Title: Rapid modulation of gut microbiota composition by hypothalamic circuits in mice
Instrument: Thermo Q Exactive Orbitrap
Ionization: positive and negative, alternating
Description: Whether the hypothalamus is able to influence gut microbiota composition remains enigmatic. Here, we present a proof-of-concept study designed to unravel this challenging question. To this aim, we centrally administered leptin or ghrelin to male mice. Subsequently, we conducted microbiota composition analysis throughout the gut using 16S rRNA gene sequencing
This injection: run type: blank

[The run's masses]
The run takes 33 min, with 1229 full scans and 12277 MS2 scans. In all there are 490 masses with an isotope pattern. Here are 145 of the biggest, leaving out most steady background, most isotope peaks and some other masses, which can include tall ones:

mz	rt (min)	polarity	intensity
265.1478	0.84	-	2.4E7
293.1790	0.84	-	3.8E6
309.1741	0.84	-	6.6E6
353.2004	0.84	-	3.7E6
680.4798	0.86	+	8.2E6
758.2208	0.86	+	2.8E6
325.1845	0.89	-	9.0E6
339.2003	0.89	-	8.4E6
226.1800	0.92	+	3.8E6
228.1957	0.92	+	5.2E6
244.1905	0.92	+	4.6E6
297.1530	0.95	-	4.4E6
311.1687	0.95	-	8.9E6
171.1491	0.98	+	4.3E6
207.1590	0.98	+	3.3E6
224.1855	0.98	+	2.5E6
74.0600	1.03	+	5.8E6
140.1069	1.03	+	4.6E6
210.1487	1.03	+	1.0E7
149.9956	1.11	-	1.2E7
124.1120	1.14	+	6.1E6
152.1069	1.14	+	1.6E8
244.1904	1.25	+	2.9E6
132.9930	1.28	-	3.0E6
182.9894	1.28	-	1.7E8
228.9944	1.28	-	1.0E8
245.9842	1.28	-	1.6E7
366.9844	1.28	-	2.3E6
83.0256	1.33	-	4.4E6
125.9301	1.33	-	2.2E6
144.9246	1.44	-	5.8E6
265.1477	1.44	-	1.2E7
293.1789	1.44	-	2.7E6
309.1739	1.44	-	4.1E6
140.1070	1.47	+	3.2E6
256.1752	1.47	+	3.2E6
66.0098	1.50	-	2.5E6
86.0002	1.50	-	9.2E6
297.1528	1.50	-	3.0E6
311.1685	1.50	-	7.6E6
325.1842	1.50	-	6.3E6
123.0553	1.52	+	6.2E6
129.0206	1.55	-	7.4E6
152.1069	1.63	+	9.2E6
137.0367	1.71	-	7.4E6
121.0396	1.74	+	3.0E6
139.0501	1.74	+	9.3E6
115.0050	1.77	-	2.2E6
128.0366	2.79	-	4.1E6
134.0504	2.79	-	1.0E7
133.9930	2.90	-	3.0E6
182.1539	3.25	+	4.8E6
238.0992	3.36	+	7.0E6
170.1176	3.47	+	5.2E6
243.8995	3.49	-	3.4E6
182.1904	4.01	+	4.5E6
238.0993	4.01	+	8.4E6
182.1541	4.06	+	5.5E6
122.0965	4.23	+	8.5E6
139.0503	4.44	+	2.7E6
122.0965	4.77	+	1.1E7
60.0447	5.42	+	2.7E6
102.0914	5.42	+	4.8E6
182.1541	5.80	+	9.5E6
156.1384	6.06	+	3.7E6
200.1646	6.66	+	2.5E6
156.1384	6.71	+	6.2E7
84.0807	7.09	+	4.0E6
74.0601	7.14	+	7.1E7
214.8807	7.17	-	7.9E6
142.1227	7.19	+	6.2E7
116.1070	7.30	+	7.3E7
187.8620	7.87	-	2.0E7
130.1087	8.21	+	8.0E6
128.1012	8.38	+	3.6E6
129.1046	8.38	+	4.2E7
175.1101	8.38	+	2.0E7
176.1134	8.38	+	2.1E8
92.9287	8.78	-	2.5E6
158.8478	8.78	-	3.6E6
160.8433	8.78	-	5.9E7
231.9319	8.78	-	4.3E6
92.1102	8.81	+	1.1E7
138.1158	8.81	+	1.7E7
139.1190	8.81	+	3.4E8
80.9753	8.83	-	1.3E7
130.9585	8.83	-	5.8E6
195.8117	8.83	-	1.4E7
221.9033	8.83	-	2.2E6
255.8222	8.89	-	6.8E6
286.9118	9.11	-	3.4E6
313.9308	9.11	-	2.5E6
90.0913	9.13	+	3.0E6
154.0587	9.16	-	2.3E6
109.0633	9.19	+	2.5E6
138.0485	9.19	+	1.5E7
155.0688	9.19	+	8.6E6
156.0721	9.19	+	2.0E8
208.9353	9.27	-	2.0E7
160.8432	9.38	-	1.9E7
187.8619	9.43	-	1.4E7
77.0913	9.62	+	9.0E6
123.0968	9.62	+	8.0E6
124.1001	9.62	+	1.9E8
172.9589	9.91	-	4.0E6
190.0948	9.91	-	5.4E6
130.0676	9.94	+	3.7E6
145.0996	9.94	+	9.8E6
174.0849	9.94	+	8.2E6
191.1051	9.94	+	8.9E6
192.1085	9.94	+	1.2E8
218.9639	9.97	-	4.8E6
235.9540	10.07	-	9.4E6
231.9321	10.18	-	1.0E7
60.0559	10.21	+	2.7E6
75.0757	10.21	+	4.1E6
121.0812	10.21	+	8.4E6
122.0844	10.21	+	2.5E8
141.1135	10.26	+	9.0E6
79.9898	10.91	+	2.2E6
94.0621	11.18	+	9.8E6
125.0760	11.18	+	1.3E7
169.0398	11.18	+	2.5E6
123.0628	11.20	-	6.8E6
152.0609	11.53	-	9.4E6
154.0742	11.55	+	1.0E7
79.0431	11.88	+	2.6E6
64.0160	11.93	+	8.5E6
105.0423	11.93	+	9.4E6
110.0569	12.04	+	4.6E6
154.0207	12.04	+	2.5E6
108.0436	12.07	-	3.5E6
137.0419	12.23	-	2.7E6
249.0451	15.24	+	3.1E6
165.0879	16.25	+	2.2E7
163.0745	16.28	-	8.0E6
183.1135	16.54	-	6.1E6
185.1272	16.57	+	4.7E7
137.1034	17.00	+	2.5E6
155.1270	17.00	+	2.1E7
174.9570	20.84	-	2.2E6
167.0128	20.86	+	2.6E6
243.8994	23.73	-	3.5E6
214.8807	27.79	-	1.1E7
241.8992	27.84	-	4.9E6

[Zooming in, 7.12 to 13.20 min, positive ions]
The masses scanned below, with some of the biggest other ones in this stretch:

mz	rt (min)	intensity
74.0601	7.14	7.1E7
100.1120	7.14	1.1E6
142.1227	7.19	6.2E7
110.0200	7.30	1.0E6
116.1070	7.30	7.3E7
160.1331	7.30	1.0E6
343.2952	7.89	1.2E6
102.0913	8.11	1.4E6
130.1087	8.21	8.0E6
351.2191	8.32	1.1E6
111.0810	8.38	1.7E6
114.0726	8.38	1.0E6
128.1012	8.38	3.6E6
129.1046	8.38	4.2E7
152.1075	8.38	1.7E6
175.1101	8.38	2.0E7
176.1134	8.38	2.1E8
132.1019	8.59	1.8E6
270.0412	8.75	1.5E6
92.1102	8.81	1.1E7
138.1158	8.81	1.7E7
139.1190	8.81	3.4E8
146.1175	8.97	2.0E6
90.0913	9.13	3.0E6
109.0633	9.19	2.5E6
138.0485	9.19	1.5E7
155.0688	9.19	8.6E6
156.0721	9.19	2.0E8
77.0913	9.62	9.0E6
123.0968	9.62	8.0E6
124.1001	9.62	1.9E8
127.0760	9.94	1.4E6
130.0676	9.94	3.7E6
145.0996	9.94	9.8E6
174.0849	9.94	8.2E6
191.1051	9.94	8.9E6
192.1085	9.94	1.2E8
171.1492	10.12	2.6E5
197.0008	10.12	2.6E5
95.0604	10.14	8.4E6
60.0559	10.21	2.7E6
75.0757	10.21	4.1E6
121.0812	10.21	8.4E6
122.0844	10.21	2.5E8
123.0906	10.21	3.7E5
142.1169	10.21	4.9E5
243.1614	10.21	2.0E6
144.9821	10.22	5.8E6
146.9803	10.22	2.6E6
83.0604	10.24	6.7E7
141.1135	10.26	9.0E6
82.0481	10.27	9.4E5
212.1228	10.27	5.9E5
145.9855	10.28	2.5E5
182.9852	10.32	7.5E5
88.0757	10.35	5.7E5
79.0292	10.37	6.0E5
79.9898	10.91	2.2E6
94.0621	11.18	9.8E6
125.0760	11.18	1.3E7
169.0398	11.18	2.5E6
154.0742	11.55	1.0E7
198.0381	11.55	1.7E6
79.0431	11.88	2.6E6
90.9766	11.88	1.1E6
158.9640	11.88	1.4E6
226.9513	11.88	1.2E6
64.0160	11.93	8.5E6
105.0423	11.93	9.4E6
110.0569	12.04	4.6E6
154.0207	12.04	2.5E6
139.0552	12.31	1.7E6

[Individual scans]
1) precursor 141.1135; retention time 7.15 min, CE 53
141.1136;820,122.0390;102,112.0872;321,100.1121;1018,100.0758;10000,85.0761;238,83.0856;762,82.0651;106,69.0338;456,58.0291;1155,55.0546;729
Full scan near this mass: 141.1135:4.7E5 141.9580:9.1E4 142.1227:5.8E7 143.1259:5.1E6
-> No confident match or formula.

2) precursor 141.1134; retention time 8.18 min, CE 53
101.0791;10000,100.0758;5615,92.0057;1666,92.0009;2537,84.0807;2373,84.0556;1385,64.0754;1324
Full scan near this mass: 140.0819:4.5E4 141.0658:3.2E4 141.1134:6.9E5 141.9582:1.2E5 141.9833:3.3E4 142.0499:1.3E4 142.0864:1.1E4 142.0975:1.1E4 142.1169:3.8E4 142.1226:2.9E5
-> The ion is C6H13N4+. A better scan would help confirm this. Much of the strong signal is not assigned to this ion.

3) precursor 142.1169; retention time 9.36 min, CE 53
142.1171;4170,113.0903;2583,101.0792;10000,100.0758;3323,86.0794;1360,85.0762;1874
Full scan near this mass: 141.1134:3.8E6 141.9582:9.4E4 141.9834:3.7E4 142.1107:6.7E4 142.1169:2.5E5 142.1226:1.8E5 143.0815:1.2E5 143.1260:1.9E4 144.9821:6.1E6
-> The ion is C6H13N4+. What was isolated is the M+1 isotope of that ion. The spectrum may be mixed.

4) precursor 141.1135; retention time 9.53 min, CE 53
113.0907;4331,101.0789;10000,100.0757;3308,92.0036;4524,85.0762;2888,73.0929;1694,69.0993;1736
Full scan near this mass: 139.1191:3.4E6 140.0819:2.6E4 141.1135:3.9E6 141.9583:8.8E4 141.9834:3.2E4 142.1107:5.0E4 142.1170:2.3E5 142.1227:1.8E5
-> Tentative composition C6H13N4+. Much of the strong signal is not assigned to this ion.

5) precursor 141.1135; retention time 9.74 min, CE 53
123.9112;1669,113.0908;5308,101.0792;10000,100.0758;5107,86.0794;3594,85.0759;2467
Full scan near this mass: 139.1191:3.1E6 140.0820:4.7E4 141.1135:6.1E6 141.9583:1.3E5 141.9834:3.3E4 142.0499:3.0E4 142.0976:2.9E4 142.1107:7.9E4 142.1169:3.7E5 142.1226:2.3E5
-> The ion is C6H13N4+. A better scan would help confirm this. Much of the strong signal is not assigned to this ion.

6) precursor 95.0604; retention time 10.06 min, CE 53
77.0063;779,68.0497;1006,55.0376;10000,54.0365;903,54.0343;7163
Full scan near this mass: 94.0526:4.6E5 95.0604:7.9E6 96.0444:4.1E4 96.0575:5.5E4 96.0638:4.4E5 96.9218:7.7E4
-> The ion is C5H7N2+. Much of the strong signal is not assigned to this ion.

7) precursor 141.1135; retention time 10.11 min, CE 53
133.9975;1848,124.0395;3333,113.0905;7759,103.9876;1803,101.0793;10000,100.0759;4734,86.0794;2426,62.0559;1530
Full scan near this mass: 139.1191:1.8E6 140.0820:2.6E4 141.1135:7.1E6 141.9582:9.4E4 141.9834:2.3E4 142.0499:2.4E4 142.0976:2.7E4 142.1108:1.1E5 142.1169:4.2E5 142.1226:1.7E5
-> The ion is C6H13N4+. A better scan would help confirm this. Much of the strong signal is not assigned to this ion.

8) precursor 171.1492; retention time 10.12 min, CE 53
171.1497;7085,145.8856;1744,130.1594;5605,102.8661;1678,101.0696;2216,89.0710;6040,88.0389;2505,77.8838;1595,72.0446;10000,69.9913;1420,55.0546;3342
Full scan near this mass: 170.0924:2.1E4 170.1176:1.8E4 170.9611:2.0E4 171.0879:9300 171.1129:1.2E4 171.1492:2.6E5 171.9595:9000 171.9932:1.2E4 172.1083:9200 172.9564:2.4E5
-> Tentative composition C9H19N2O+. (p = 0.60).
Assigned peaks:
  55.0546: C4H7+
  72.0446: C3H6NO+
  89.0710: C3H9N2O+
  171.1497: C9H19N2O+ precursor
Candidates for C9H18N2O [M+H]+, with the chance of each:
  3-Cyclohexyl-1,1-dimethylurea, CN(C)C(=O)NC1CCCCC1: 0.16
  not listed: 0.84

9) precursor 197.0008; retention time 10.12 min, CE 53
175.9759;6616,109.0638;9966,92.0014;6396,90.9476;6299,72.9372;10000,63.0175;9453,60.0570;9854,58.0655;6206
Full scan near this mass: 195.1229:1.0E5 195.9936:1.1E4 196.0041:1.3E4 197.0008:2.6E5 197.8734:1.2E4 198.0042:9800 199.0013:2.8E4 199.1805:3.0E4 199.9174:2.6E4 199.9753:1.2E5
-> Likely inorganic or metal-containing ion. A better scan would help confirm this. (p = 0.78)

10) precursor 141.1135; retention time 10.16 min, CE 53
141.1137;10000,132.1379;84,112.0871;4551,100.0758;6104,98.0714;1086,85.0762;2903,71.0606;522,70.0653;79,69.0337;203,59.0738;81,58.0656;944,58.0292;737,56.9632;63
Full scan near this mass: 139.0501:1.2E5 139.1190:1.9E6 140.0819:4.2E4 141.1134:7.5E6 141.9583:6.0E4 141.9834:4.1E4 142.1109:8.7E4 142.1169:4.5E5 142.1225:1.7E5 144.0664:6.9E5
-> The ion is C6H13N4+. (p = 0.99). Likely class: Diazinanes.
Assigned peaks:
  58.0656: C3H8N+
  71.0606: C3H7N2+
  85.0762: C4H9N2+
  98.0714: C4H8N3+
  112.0871: C5H10N3+
  141.1137: C6H13N4+ precursor

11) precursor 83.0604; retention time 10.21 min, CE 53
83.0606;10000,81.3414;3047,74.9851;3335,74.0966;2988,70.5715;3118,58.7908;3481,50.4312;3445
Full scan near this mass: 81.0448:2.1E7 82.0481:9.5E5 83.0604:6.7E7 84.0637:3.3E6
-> The ion is C4H7N2+. A better scan would help confirm this. Much of the strong signal is not assigned to this ion.

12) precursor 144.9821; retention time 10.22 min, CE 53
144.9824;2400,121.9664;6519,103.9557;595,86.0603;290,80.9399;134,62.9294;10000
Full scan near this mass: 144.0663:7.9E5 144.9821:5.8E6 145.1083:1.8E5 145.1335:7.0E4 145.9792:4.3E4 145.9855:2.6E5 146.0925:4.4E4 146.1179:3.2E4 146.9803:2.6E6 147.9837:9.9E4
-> Likely inorganic or metal-containing ion. (p = 0.80)

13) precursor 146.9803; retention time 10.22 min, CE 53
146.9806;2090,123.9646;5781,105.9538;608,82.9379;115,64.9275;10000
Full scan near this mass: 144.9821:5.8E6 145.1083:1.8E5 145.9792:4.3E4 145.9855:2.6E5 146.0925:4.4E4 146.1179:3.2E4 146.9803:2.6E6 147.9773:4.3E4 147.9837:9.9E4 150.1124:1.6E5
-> Likely inorganic or metal-containing ion. (p = 0.80)

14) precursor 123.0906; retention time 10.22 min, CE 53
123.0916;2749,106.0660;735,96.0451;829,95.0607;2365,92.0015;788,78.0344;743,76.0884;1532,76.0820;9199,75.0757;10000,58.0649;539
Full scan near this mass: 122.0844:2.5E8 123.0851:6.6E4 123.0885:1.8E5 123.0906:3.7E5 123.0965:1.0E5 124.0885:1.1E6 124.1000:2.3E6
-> Unknown. The spectrum may be mixed.

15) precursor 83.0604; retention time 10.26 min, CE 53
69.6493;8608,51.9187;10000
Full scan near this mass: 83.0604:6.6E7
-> The ion is C4H7N2+. A better scan would help confirm this. Much of the strong signal is not assigned to this ion.

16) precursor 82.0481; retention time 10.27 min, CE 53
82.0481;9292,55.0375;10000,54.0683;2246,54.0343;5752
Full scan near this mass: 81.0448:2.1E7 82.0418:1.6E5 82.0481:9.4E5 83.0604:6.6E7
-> The ion is C4H5N2+. What was isolated is the M+1 isotope of that ion.

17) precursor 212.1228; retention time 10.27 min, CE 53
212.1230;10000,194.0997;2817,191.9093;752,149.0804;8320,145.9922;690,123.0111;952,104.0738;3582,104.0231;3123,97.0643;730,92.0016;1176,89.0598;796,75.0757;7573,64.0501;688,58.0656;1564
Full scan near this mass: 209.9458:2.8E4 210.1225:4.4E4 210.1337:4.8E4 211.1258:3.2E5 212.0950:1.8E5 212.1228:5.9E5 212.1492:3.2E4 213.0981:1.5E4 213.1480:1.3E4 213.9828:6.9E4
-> Unknown.

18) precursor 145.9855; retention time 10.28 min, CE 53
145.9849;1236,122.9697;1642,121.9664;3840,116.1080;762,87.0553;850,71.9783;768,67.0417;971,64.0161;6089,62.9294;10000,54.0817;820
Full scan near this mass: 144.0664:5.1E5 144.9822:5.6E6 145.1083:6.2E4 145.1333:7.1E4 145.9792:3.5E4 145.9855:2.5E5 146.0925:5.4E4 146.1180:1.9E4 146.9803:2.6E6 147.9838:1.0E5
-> Likely inorganic or metal-containing ion. (p = 0.80)

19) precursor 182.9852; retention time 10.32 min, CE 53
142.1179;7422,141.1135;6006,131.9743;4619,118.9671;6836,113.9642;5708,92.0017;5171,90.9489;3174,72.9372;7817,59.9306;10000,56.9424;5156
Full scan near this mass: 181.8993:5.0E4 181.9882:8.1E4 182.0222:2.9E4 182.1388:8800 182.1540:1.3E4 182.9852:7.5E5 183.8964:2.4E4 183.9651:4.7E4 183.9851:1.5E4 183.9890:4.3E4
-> Likely inorganic or metal-containing ion. (p = 0.80)

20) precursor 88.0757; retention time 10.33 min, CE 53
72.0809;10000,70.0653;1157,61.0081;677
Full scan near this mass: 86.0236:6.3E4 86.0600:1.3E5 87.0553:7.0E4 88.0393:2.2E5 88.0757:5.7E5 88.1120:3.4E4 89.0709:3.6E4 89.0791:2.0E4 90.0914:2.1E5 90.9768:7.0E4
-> Likely formula C4H9NO ([M+H]+, ion C4H10NO+).

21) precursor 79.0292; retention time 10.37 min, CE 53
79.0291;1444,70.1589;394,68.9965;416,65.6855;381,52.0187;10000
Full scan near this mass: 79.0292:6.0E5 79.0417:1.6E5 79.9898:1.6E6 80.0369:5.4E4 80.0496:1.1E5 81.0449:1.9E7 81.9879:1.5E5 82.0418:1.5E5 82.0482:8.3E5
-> Likely formula C4H2N2 ([M+H]+, ion C4H3N2+). A better scan would help confirm this. (p = 0.87).
Assigned peaks:
  52.0187: C3H2N+
  79.0291: C4H3N2+ precursor
Candidates for C4H2N2 [M+H]+, with the chance of each:
  fumaronitrile, N#CC=CC#N: 0.33
  not listed: 0.67

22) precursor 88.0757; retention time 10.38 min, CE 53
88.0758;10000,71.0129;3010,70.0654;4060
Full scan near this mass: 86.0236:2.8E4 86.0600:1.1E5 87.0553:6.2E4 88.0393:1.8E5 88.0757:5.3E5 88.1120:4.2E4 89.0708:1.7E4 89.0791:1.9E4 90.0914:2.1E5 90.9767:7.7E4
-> Likely formula C4H9NO ([M+H]+, ion C4H10NO+). (p = 0.93).
Assigned peaks:
  70.0654: C4H8N+
  88.0758: C4H10NO+ precursor
Candidates for C4H9NO [M+H]+, with the chance of each:
  2-(1-Aziridinyl)ethanol, OCCN1CC1: 0.08
  pyrrolidin-3-ol, OC1CCNC1: 0.06
  Morpholine, C1COCCN1: 0.06
  3-aminobutan-2-one, CC(=O)C(C)N: 0.04
  not listed: 0.76

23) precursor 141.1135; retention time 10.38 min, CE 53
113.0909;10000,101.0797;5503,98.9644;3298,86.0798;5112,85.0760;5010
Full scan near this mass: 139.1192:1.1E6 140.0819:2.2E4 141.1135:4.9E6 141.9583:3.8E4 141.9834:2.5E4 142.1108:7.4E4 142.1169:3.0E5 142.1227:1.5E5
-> Tentative composition C6H13N4+. Much of the strong signal is not assigned to this ion.

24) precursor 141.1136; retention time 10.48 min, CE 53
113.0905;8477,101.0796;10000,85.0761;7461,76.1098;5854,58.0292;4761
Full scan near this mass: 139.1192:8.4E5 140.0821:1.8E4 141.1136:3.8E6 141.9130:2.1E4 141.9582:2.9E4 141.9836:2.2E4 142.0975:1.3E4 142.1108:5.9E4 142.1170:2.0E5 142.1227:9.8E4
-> The ion is C6H13N4+. A better scan would help confirm this. Much of the strong signal is not assigned to this ion.

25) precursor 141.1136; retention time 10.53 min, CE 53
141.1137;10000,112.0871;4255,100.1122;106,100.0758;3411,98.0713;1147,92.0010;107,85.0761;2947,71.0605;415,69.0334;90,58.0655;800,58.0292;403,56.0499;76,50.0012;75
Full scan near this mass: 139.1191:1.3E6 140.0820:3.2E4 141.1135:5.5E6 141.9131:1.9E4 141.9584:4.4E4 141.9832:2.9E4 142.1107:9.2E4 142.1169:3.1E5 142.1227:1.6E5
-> Likely Methenamine, C1N2CN3CN1CN(C2)C3 (C6H12N4, [M+H]+). (p = 0.80). Likely class: Diazinanes.
Assigned peaks:
  58.0655: C3H8N+
  71.0605: C3H7N2+
  85.0761: C4H9N2+
  98.0713: C4H8N3+
  112.0871: C5H10N3+
  141.1137: C6H13N4+ precursor
Candidates for C6H12N4 [M+H]+, with the chance of each:
  Methenamine, C1N2CN3CN1CN(C2)C3: 0.80
  not listed: 0.20

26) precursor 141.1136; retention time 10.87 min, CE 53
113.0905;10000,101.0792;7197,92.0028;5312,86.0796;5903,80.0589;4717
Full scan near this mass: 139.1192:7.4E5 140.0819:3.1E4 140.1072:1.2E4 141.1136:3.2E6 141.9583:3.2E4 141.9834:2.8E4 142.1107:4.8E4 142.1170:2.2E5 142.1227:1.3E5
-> The ion is C6H13N4+. A better scan would help confirm this. Much of the strong signal is not assigned to this ion.

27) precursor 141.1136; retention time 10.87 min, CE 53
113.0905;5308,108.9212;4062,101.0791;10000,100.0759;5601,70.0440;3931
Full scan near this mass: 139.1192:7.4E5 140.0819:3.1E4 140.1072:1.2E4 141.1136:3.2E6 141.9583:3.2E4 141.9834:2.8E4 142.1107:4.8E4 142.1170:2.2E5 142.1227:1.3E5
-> The ion is C6H13N4+. A better scan would help confirm this. Much of the strong signal is not assigned to this ion.

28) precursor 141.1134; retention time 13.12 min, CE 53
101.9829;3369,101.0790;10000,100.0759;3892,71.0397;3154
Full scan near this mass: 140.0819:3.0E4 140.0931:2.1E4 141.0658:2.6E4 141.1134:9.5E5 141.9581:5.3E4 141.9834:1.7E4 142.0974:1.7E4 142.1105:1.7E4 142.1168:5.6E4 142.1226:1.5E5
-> The ion is C6H13N4+. A better scan would help confirm this. Much of the strong signal is not assigned to this ion.

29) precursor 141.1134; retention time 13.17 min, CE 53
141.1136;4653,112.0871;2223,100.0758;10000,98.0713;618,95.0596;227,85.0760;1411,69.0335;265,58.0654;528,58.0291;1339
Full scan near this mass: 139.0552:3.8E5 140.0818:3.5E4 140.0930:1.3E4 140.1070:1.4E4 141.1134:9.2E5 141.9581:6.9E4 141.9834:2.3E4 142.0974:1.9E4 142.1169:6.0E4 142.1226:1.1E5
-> The ion is C6H13N4+.

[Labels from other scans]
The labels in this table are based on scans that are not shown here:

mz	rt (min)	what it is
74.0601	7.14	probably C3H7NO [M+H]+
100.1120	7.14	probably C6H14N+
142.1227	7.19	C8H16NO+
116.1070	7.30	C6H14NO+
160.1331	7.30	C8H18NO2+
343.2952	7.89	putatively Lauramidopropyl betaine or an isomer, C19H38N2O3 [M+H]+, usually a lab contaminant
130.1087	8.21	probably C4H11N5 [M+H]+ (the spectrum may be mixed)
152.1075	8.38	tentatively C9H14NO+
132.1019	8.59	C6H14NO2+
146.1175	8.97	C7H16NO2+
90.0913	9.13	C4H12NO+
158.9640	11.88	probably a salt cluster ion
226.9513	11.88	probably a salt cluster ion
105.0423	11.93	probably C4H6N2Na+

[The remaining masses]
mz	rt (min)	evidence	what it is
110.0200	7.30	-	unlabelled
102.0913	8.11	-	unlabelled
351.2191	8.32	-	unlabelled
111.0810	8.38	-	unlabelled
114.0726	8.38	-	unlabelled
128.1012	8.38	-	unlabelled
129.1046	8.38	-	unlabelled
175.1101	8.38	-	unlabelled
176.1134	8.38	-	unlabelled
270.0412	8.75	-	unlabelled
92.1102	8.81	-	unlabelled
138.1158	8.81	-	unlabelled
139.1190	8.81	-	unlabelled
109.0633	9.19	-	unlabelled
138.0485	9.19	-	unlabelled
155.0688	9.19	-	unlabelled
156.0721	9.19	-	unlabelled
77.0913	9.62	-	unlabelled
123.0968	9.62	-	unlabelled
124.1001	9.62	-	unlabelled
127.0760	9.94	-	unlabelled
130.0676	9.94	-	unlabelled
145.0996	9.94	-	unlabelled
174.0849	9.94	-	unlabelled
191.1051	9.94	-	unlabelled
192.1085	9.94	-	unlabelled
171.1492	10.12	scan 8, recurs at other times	tentatively C9H19N2O+ (perhaps background, or a peak's tail)
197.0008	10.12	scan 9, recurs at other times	probably an inorganic or metal-containing ion (perhaps background, or a peak's tail)
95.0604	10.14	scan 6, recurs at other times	probably C5H7N2+ (the spectrum may be mixed) (perhaps background, or a peak's tail)
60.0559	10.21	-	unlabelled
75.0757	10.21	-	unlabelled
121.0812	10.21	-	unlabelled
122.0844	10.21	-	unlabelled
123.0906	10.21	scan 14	unlabelled
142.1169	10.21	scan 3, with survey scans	probably an isotope peak of 141.1135
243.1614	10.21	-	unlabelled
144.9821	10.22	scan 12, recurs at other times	probably an inorganic or metal-containing ion (perhaps background, or a peak's tail)
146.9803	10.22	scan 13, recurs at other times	probably an inorganic or metal-containing ion (perhaps background, or a peak's tail)
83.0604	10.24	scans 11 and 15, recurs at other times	probably C4H7N2+ (the spectrum may be mixed) (perhaps background, or a peak's tail)
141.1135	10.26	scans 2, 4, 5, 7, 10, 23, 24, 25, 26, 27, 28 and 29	likely Methenamine, C6H12N4 [M+H]+, usually a lab contaminant
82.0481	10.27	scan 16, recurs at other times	perhaps an isotope peak of C4H5N2+ (perhaps background, or a peak's tail)
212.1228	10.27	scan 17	unlabelled
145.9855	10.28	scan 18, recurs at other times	probably an inorganic or metal-containing ion (perhaps background, or a peak's tail)
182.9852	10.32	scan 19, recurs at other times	probably an inorganic or metal-containing ion (perhaps background, or a peak's tail)
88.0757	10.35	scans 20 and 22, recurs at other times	probably C4H9NO [M+H]+ (perhaps background, or a peak's tail)
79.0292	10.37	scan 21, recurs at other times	probably C4H2N2 [M+H]+ (perhaps background, or a peak's tail)
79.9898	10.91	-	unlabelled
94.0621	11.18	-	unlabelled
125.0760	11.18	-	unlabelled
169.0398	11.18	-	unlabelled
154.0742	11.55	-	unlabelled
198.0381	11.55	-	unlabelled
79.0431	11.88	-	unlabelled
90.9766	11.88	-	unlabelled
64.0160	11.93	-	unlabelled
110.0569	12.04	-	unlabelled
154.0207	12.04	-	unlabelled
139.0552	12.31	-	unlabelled